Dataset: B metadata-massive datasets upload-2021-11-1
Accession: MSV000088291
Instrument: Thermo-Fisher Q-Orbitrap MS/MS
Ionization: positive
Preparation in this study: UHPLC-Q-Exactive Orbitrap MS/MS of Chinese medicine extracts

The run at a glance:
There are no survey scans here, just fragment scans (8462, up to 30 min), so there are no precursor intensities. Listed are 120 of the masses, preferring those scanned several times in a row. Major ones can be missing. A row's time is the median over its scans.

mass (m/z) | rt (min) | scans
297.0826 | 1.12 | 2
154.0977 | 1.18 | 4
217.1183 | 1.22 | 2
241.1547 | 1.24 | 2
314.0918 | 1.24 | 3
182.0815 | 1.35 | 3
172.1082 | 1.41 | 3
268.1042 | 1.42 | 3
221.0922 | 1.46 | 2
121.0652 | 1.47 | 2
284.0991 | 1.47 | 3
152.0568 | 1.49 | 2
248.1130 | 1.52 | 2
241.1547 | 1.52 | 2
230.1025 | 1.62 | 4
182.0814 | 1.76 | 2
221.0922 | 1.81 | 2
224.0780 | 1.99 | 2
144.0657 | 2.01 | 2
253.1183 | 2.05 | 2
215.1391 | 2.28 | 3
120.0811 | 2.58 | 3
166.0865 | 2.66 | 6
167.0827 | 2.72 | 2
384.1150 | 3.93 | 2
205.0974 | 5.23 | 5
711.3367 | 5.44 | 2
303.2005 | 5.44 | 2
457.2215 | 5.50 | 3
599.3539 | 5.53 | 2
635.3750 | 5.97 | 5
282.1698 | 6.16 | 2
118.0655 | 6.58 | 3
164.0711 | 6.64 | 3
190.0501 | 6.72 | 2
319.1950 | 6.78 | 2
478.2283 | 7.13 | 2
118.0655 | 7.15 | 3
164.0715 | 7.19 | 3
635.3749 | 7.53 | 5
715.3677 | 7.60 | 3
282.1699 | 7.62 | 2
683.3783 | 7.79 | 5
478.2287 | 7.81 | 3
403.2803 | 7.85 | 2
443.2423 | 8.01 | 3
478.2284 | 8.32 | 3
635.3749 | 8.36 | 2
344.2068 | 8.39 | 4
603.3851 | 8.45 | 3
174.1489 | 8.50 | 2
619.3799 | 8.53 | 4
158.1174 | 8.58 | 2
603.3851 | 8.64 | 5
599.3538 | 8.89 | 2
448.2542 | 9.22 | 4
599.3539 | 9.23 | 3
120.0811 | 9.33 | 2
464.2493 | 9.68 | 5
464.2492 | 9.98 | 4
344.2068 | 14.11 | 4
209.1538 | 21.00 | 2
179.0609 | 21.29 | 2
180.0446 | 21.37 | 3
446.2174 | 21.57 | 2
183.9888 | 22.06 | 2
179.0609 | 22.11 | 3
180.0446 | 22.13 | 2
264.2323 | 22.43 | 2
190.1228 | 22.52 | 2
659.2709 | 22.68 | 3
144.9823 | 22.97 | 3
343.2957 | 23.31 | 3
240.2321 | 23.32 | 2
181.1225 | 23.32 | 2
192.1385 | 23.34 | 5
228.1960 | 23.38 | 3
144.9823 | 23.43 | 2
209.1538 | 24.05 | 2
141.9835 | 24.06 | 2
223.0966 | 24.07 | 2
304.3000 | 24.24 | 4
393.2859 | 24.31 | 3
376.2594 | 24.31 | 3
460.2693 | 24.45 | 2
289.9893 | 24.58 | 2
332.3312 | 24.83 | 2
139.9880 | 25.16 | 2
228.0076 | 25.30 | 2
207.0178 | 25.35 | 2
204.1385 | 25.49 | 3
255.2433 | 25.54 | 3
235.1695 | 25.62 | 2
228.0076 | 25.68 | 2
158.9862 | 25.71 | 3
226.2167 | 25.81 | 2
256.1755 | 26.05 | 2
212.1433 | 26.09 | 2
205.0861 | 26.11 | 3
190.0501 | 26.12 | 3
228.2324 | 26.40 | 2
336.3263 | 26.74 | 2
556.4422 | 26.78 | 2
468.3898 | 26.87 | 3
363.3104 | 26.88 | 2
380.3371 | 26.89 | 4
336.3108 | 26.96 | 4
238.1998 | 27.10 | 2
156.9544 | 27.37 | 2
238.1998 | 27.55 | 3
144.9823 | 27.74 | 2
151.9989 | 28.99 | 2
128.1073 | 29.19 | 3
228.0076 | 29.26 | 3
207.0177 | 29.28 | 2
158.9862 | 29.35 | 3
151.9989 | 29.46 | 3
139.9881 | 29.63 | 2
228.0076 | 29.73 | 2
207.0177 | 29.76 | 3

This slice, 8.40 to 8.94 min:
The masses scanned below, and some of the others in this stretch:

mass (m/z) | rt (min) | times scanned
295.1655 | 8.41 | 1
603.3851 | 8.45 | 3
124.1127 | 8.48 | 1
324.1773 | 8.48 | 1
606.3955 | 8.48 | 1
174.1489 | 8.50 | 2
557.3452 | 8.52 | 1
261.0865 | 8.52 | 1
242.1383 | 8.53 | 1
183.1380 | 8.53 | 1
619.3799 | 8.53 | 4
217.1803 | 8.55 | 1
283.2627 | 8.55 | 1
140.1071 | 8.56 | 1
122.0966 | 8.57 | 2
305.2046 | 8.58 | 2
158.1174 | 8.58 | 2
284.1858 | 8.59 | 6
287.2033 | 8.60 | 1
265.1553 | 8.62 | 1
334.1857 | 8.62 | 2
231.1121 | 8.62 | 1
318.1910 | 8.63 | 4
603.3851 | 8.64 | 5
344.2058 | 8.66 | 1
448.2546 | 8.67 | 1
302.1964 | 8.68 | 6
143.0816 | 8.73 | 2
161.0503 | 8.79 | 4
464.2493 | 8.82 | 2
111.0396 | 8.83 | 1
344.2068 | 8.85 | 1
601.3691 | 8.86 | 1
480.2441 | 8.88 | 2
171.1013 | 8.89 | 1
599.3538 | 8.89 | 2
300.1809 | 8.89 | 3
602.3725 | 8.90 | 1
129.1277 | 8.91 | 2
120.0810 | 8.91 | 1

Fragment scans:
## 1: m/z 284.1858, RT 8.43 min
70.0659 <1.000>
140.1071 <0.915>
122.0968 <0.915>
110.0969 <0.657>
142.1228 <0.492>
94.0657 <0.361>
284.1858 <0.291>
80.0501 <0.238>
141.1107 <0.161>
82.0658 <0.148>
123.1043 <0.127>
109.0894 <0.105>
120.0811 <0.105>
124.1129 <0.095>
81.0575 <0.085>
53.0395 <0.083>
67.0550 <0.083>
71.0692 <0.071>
The ion is C15H26NO4+. Likely class: Pyrrolizines.
Peaks:
53.0395 = C4H5+
67.0550 = C5H7+
70.0659 = C4H8N+
80.0501 = C5H6N+
82.0658 = C5H8N+
94.0657 = C6H8N+
110.0969 = C7H12N+
120.0811 = C8H10N+
122.0968 = C8H12N+
124.1129 = C8H14N+
140.1071 = C8H14NO+
142.1228 = C8H16NO+
284.1858 = C15H26NO4+ (precursor)

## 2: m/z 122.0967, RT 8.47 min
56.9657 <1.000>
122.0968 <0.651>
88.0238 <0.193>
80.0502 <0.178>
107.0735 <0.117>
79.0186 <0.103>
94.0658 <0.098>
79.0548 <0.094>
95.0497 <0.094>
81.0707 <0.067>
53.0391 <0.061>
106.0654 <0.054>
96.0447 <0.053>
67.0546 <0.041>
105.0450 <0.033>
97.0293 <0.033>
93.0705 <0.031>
The ion is C8H12N+. A better scan would help confirm this. Much of the strong signal is not assigned to this ion.

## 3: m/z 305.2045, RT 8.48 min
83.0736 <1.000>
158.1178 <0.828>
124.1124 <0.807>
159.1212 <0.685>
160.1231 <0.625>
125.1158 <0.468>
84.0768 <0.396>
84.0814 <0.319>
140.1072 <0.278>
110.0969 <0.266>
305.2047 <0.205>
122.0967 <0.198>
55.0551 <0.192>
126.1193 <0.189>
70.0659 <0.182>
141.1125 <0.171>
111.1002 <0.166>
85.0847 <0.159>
Low-mass fragments fit 124.1124 C8H14N+, 122.0967 C8H12N+, 110.0969 C7H12N+, 84.0814 C5H10N+. Commonly read as 84.0814 (lysine or pipecolate immonium), though other structures fit.

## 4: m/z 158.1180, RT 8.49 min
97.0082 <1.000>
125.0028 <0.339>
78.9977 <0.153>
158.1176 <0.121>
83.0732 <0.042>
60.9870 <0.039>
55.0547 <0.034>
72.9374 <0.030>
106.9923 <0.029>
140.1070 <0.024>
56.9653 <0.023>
Best ion formula, uncertain: C8H16NO2+. Much of the strong signal is not assigned to this ion.

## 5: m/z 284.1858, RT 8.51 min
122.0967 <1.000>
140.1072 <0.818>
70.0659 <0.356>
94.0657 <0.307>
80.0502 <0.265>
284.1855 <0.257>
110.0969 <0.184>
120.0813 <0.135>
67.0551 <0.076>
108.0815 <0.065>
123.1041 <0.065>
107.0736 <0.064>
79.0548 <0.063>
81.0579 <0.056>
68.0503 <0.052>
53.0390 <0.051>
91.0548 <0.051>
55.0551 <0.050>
The ion is C15H26NO4+.
Peaks:
53.0390 = C4H5+
55.0551 = C4H7+
67.0551 = C5H7+
68.0503 = C4H6N+
70.0659 = C4H8N+
79.0548 = C6H7+
80.0502 = C5H6N+
91.0548 = C7H7+
94.0657 = C6H8N+
108.0815 = C7H10N+
110.0969 = C7H12N+
120.0813 = C8H10N+
122.0967 = C8H12N+
140.1072 = C8H14NO+
284.1855 = C15H26NO4+ (precursor)

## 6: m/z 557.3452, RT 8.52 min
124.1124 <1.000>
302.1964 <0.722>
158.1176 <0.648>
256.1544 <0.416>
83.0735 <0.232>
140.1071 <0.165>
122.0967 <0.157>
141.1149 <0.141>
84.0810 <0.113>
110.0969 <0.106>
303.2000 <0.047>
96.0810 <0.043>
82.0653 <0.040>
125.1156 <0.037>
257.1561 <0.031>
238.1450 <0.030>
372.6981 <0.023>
Low-mass fragments fit 158.1176 C8H16NO2+, 140.1071 C8H14NO+, 124.1124 C8H14N+, 122.0967 C8H12N+, 110.0969 C7H12N+, 84.0810 C5H10N+.

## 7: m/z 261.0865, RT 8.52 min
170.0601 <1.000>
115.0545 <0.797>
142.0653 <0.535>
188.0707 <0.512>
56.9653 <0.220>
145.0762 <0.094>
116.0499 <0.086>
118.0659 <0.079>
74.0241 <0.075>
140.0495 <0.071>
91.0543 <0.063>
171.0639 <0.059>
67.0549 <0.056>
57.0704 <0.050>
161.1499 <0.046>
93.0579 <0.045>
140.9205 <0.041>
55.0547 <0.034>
Ion C13H13N2O4+, likely [M+H]+ of C13H12N2O4; structure open.
Chance of each structure for C13H12N2O4 [M+H]+:
O=C(O)C1Cc2c([nH]c3ccccc23)C(C(=O)O)N1 0.51
something else 0.49
Peaks:
67.0549 = C5H7+
74.0241 = C2H4NO2+
91.0543 = C7H7+
115.0545 = C9H7+
116.0499 = C8H6N+
118.0659 = C8H8N+
140.0495 = C10H6N+
142.0653 = C10H8N+
145.0762 = C9H9N2+
170.0601 = C11H8NO+
188.0707 = C11H10NO2+

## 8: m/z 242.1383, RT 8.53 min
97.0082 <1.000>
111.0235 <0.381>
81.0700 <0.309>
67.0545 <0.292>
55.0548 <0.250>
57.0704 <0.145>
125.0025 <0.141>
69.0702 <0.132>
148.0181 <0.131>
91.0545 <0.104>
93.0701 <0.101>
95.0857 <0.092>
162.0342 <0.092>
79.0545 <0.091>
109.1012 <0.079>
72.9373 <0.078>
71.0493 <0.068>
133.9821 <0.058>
Low-mass fragments fit 109.1012 C8H13+, 95.0857 C7H11+, 93.0701 C7H9+, 91.0545 C7H7+, 81.0700 C6H9+, 79.0545 C6H7+, 71.0493 C4H7O+, 69.0702 C5H9+, 67.0545 C5H7+, 57.0704 C4H9+, 55.0548 C4H7+.

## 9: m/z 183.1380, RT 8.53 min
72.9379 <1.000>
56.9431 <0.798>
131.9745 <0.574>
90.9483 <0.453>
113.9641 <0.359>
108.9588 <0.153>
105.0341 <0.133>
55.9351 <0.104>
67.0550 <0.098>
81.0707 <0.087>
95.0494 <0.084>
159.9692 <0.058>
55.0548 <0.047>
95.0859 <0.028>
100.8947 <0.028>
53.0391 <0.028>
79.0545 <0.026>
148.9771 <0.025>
Best ion formula, uncertain: C11H19O2+. The call may need more than this one scan. Much of the strong signal is not assigned to this ion.

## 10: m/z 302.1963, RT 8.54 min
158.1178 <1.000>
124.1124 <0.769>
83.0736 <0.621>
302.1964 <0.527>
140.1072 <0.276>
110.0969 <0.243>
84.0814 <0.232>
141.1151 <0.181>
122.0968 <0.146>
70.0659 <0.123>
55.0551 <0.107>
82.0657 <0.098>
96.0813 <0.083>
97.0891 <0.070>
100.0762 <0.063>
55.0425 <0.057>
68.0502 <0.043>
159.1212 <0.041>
[M+H]+ of Trachelanthine (C15H27NO5); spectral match. CC(C)C(O)(C(=O)OCC1CC[N+]2([O-])CCCC12)C(C)O.
Peaks:
55.0551 = C4H7+
68.0502 = C4H6N+
70.0659 = C4H8N+ pyrrolinium (proline/pyrrolidine immonium)
82.0657 = C5H8N+
84.0814 = C5H10N+
96.0813 = C6H10N+
110.0969 = C7H12N+
122.0968 = C8H12N+
124.1124 = C8H14N+
140.1072 = C8H14NO+ (piece *CC1CC[N+]2([O-])CCCC12)
158.1178 = C8H16NO2+ (piece *OCC1CC[N+]2([O-])CCCC12)
302.1964 = C15H28NO5+ (precursor)

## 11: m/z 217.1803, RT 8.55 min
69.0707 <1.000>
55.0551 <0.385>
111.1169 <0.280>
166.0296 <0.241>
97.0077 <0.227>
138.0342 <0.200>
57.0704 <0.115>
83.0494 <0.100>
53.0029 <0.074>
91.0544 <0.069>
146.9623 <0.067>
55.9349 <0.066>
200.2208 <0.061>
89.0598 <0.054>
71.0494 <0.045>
Ion C12H25O3+, likely [M+H]+ of C12H24O3; structure open.
Chance of each structure for C12H24O3 [M+H]+:
CC(C)C(=O)OCC(C)(C)C(O)C(C)C 0.07
(1-hydroxy-2,2,4-trimethylpentan-3-yl) 2-methylpropanoate, CC(C)C(=O)OC(C(C)C)C(C)(C)CO 0.04
something else 0.89
Peaks:
53.0029 = C3HO+
55.0551 = C4H7+
57.0704 = C4H9+
69.0707 = C5H9+
71.0494 = C4H7O+
83.0494 = C5H7O+
91.0544 = C7H7+
111.1169 = C8H15+

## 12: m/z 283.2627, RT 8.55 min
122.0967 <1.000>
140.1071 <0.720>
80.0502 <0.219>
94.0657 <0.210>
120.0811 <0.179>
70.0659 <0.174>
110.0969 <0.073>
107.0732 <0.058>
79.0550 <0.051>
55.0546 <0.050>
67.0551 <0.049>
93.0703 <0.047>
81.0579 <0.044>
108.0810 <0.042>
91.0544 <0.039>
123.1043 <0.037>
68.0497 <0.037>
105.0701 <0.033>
Low-mass fragments fit 80.0502 C5H6N+.

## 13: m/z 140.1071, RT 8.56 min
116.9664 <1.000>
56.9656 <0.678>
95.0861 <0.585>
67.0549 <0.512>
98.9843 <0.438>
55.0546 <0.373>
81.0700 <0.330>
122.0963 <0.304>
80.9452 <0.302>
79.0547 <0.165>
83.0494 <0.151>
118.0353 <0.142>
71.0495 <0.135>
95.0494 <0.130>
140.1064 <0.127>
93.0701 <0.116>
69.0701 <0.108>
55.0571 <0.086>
The ion is C8H14NO+. May be an in-source fragment.
Peaks:
55.0546 = C4H7+
67.0549 = C5H7+
69.0701 = C5H9+
71.0495 = C4H7O+
79.0547 = C6H7+
81.0700 = C6H9+
83.0494 = C5H7O+
93.0701 = C7H9+
95.0494 = C6H7O+
95.0861 = C7H11+
122.0963 = C8H12N+
140.1064 = C8H14NO+ (precursor)

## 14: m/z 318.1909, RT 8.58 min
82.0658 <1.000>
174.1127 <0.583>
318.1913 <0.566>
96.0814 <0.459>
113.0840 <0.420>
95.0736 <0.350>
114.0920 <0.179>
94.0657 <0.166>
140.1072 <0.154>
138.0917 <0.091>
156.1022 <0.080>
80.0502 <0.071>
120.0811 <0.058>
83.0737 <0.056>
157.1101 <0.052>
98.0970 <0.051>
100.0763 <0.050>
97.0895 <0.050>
The ion is C15H28NO6+. Likely class: Pyrrolizidines.
Peaks:
80.0502 = C5H6N+
82.0658 = C5H8N+
94.0657 = C6H8N+
96.0814 = C6H10N+
98.0970 = C6H12N+
100.0763 = C5H10NO+
114.0920 = C6H12NO+
120.0811 = C8H10N+
138.0917 = C8H12NO+
140.1072 = C8H14NO+
156.1022 = C8H14NO2+
174.1127 = C8H16NO3+
318.1913 = C15H28NO6+ (precursor)

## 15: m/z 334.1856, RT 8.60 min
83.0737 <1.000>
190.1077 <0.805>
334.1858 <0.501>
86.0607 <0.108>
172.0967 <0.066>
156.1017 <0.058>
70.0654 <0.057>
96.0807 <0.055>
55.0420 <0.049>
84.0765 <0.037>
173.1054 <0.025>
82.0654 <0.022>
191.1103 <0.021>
Ion C15H28NO7+, likely [M+H]+ of C15H27NO7; structure open. Likely class: Pyrrolizidines.
Peaks:
70.0654 = C4H8N+
86.0607 = C4H8NO+
96.0807 = C6H10N+
156.1017 = C8H14NO2+
172.0967 = C8H14NO3+
190.1077 = C8H16NO4+
334.1858 = C15H28NO7+ (precursor)

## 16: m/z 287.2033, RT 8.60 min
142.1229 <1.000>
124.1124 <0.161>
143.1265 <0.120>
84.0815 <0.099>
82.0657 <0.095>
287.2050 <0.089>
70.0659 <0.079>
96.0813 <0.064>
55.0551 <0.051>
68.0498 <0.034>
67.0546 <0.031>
Low-mass fragments fit 84.0815 C5H10N+, 82.0657 C5H8N+.

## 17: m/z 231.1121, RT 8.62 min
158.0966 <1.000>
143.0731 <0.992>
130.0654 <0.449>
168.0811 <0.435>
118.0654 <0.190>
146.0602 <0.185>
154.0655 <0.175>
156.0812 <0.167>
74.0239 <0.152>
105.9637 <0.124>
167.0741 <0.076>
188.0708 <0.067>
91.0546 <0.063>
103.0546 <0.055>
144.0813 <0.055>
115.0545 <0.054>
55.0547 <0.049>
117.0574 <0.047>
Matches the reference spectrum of Tetrahydroharman-3-carboxylic acid. Formula C13H14N2O2, ion [M+H]+, structure CC1NC(C(=O)O)Cc2c1[nH]c1ccccc21.
Peaks:
74.0239 = C2H4NO2+
91.0546 = C7H7+
115.0545 = C9H7+
118.0654 = C8H8N+
130.0654 = C9H8N+ indolylmethyl (quinolinium)
143.0731 = C10H9N+•
144.0813 = C10H10N+
146.0602 = C9H8NO+
154.0655 = C11H8N+
156.0812 = C11H10N+
158.0966 = C11H12N+
168.0811 = C12H10N+

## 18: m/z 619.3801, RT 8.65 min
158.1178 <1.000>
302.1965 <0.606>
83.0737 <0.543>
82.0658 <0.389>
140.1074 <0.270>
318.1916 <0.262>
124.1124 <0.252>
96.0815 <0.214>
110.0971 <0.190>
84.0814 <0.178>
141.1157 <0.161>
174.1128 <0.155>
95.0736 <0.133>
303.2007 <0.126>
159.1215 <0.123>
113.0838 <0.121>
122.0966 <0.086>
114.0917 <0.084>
Low-mass fragments fit 174.1128 C8H16NO3+, 158.1178 C8H16NO2+, 140.1074 C8H14NO+, 124.1124 C8H14N+, 122.0966 C8H12N+, 114.0917 C6H12NO+, 110.0971 C7H12N+, 96.0815 C6H10N+, 84.0814 C5H10N+, 82.0658 C5H8N+. Commonly read as 84.0814 (lysine or pipecolate immonium), though other structures fit.

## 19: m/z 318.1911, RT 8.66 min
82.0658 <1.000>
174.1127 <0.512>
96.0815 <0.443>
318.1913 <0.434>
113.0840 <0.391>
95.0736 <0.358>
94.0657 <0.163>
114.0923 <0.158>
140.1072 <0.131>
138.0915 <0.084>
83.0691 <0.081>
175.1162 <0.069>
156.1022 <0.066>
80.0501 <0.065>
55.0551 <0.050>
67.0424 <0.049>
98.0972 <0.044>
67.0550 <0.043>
[M+H]+ of C15H27NO6; a weak lead is CC(C)C(O)(C(=O)OCC1CC[N+]2([O-])CCC(O)C12)C(C)O or something close to it. Likely class: Pyrrolizidines.
Chance of each structure for C15H27NO6 [M+H]+:
CC(C)C(O)(C(=O)OCC1CC[N+]2([O-])CCC(O)C12)C(C)O 0.35
CC(C)C(O)(C(=O)OC1CC[N+]2([O-])CCC(CO)C12)C(C)O 0.15
something else 0.50
Peaks:
55.0551 = C4H7+
67.0550 = C5H7+
80.0501 = C5H6N+
82.0658 = C5H8N+
94.0657 = C6H8N+
96.0815 = C6H10N+
98.0972 = C6H12N+
114.0923 = C6H12NO+
138.0915 = C8H12NO+
140.1072 = C8H14NO+
156.1022 = C8H14NO2+
174.1127 = C8H16NO3+
318.1913 = C15H28NO6+ (precursor)

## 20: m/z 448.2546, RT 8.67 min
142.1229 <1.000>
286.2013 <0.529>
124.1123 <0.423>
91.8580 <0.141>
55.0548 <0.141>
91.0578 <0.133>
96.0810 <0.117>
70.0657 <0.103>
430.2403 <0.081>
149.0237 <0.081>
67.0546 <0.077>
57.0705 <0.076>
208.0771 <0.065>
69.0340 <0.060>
Level 4: C21H37NO9 | [M+H]+.
Peaks:
55.0548 = C4H7+
57.0705 = C4H9+
67.0546 = C5H7+
69.0340 = C4H5O+
70.0657 = C4H8N+
96.0810 = C6H10N+
124.1123 = C8H14N+
142.1229 = C8H16NO+
149.0237 = C8H5O3+
208.0771 = C14H10NO+
286.2013 = C15H28NO4+

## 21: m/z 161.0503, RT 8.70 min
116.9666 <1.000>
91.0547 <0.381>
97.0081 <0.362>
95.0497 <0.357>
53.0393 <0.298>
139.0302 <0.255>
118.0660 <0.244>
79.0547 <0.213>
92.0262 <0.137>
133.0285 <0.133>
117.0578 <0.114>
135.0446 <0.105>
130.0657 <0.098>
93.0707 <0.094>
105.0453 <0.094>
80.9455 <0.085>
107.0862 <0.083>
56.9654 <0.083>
No confident match or formula.

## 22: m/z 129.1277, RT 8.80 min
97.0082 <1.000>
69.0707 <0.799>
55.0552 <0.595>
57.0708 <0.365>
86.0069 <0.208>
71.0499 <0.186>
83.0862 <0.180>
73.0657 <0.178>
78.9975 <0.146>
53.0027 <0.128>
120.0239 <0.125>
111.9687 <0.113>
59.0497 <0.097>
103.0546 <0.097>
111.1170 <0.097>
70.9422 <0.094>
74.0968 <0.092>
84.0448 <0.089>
Ion C8H17O+, likely [M+H]+ of C8H16O; structure open.
Chance of each structure for C8H16O [M+H]+:
CC(C)=CCCC(C)O 0.15
2-Ethylhexanal, CCCCC(C=O)CC 0.11
1-Octen-3-ol, C=CC(O)CCCCC 0.11
3,5-dimethylhex-1-en-3-ol, C=CC(C)(O)CC(C)C 0.05
something else 0.58
Peaks:
55.0552 = C4H7+
57.0708 = C4H9+
59.0497 = C3H7O+
69.0707 = C5H9+
71.0499 = C4H7O+
73.0657 = C4H9O+
83.0862 = C6H11+
111.1170 = C8H15+

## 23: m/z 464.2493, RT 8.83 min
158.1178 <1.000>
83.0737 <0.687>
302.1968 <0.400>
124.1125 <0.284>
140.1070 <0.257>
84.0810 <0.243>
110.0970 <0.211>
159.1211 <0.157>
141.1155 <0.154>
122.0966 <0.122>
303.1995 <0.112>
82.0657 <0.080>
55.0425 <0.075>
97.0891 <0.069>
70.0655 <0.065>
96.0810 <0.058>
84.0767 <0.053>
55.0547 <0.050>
Ion C21H38NO10+, likely [M+H]+ of C21H37NO10; structure open.
Peaks:
55.0547 = C4H7+
70.0655 = C4H8N+
82.0657 = C5H8N+
84.0810 = C5H10N+
96.0810 = C6H10N+
110.0970 = C7H12N+
122.0966 = C8H12N+
124.1125 = C8H14N+
140.1070 = C8H14NO+
158.1178 = C8H16NO2+
302.1968 = C15H28NO5+

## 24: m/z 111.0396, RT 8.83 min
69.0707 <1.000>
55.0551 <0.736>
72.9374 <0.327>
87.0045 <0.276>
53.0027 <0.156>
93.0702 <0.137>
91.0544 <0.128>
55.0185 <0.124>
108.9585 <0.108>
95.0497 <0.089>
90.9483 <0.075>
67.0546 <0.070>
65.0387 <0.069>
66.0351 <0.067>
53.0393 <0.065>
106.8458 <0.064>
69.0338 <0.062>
Unassigned.

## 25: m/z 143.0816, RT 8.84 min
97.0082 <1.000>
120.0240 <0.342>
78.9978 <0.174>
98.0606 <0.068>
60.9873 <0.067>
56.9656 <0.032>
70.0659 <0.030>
Best ion formula, uncertain: C6H11N2O2+. Much of the strong signal is not assigned to this ion.

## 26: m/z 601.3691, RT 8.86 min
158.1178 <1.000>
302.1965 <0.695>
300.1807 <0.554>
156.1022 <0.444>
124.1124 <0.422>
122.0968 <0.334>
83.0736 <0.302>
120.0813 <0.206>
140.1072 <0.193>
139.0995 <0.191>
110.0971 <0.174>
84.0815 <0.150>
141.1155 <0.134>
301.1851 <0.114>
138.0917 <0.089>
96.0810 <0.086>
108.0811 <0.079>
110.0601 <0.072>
Low-mass fragments fit 158.1178 C8H16NO2+, 156.1022 C8H14NO2+, 140.1072 C8H14NO+, 138.0917 C8H12NO+, 124.1124 C8H14N+, 122.0968 C8H12N+, 120.0813 C8H10N+, 110.0971 C7H12N+, 110.0601 C6H8NO+, 108.0811 C7H10N+, 96.0810 C6H10N+, 84.0815 C5H10N+. Commonly read as 120.0813 (phenylalanine immonium), 84.0815 (lysine or pipecolate immonium), though other structures fit. Ranked ion formulas (unconfirmed): C30H53N2O10+ 0.40.

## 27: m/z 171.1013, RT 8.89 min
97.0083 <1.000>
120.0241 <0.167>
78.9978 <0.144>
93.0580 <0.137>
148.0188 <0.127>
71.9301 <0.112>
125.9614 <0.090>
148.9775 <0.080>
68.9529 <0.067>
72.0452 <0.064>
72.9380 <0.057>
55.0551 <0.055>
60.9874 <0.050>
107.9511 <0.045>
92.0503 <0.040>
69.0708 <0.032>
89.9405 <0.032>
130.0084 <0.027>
Best ion formula, uncertain: C9H15O3+. The call may need more than this one scan. Much of the strong signal is not assigned to this ion.

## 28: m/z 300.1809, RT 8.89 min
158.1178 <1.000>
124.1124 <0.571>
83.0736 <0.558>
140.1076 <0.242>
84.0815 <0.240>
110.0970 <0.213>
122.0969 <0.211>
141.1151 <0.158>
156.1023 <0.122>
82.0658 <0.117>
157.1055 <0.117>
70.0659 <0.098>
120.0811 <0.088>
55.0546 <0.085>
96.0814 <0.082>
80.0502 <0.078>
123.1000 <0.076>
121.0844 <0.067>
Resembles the [M+H]+ spectrum of Trachelanthine (CC(C)C(O)(C(=O)OCC1CC[N+]2([O-])CCCC12)C(C)O, m/z 302.1962); the precursor differs by -H2. Formula C15H25NO5, [M+H]+. Probably two fewer hydrogens (one more ring or double bond); the site is not known. The formula is firmer than the structure.
Peaks:
55.0546 = C4H7+
70.0659 = C4H8N+
80.0502 = C5H6N+
82.0658 = C5H8N+
84.0815 = C5H10N+
96.0814 = C6H10N+
110.0970 = C7H12N+
120.0811 = C8H10N+
122.0969 = C8H12N+
124.1124 = C8H14N+
140.1076 = C8H14NO+
156.1023 = C8H14NO2+
158.1178 = C8H16NO2+

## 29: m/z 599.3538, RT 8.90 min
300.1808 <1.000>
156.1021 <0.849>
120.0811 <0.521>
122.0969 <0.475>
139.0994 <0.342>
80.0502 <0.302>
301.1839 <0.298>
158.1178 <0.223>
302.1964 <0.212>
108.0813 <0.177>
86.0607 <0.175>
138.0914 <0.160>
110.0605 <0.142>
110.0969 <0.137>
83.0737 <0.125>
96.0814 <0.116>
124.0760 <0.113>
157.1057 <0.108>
Ion C30H51N2O10+, likely [2M+H]+ of C15H25NO5; structure open. This ion alone may not settle the call.
Peaks:
80.0502 = C5H6N+
86.0607 = C4H8NO+
96.0814 = C6H10N+
108.0813 = C7H10N+
110.0605 = C6H8NO+
110.0969 = C7H12N+
120.0811 = C8H10N+
122.0969 = C8H12N+
124.0760 = C7H10NO+
138.0914 = C8H12NO+
156.1021 = C8H14NO2+
158.1178 = C8H16NO2+
300.1808 = C15H26NO5+
302.1964 = C15H28NO5+

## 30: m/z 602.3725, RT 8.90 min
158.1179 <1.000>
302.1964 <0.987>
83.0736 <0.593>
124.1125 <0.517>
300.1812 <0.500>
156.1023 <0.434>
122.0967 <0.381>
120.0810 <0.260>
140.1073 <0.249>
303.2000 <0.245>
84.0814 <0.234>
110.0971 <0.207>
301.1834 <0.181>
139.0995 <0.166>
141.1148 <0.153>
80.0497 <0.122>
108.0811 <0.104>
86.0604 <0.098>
Low-mass fragments fit 158.1179 C8H16NO2+, 156.1023 C8H14NO2+, 140.1073 C8H14NO+, 124.1125 C8H14N+, 122.0967 C8H12N+, 120.0810 C8H10N+, 110.0971 C7H12N+, 108.0811 C7H10N+, 86.0604 C4H8NO+, 84.0814 C5H10N+, 80.0497 C5H6N+. Commonly read as 120.0810 (phenylalanine immonium), 84.0814 (lysine or pipecolate immonium), though other structures fit. Ranked ion formulas (unconfirmed): C31H56NO8S+ 0.10.

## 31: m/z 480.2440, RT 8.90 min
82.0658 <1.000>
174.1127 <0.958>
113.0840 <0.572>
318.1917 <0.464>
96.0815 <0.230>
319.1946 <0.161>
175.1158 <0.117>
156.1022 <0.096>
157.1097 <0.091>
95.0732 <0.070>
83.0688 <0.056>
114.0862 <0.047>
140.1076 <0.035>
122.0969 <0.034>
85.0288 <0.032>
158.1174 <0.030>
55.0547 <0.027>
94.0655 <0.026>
Ion C21H38NO11+, likely [M+H]+ of C21H37NO11; structure open.
Peaks:
82.0658 = C5H8N+
96.0815 = C6H10N+
156.1022 = C8H14NO2+
174.1127 = C8H16NO3+
318.1917 = C15H28NO6+

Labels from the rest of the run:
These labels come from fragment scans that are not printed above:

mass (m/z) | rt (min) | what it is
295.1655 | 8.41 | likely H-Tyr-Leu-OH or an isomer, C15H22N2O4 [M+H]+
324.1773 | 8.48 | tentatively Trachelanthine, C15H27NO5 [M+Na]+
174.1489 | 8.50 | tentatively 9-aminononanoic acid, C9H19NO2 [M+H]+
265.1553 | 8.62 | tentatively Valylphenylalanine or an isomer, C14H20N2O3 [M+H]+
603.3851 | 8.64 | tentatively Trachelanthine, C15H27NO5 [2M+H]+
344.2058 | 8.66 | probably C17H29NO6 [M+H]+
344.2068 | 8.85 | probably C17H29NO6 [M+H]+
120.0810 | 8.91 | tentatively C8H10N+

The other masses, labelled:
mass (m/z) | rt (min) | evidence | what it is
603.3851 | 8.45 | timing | probably [2M+H]+ of the molecule that gives 324.1773 (tentatively Trachelanthine)
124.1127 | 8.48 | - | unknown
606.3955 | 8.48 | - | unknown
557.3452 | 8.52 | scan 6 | unknown
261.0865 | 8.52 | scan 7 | probably C13H12N2O4 [M+H]+
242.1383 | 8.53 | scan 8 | unknown
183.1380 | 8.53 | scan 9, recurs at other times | tentatively C11H19O2+ (the spectrum may be mixed) (perhaps background, or a peak's tail)
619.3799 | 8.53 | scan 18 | unknown
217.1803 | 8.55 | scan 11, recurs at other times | probably C12H24O3 [M+H]+ (perhaps background, or a peak's tail)
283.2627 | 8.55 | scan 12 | unknown
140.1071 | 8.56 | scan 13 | C8H14NO+
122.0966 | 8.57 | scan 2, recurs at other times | probably C8H12N+ (the spectrum may be mixed) (perhaps background, or a peak's tail)
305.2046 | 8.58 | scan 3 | unknown
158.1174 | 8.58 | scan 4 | tentatively C8H16NO2+ (the spectrum may be mixed)
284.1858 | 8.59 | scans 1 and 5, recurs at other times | C15H26NO4+ (perhaps background, or a peak's tail)
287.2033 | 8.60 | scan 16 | unknown
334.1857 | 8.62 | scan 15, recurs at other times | probably C15H27NO7 [M+H]+ (perhaps background, or a peak's tail)
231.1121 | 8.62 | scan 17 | putatively Tetrahydroharman-3-carboxylic acid, C13H14N2O2 [M+H]+
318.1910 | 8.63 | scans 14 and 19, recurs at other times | tentatively CC(C)C(O)(C(=O)OCC1CC[N+]2([O-])CCC(O)C12)C(C)O or an isomer, C15H27NO6 [M+H]+ (perhaps background, or a peak's tail)
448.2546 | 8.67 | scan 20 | probably C21H37NO9 [M+H]+
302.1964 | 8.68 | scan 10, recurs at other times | putatively Trachelanthine, C15H27NO5 [M+H]+ (perhaps background, or a peak's tail)
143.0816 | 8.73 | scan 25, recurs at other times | tentatively C6H11N2O2+ (the spectrum may be mixed) (perhaps background, or a peak's tail)
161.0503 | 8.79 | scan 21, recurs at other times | unknown (perhaps background, or a peak's tail)
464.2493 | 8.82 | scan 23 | probably C21H37NO10 [M+H]+
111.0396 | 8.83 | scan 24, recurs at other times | unknown (perhaps background, or a peak's tail)
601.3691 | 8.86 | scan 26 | unknown
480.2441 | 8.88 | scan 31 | probably C21H37NO11 [M+H]+
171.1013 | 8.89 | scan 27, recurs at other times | tentatively C9H15O3+ (the spectrum may be mixed) (perhaps background, or a peak's tail)
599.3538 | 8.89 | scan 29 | probably C15H25NO5 [2M+H]+
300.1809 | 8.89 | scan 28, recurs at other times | probably C15H25NO5 [M+H]+ (perhaps background, or a peak's tail)
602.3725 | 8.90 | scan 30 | unknown
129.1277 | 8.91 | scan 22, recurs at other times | probably C8H16O [M+H]+ (perhaps background, or a peak's tail)

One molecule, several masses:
- At 8.48 min, 2 masses probably come from one molecule, tentatively Trachelanthine (C15H27NO5): 324.1773 [M+Na]+ and 603.3851 [2M+H]+.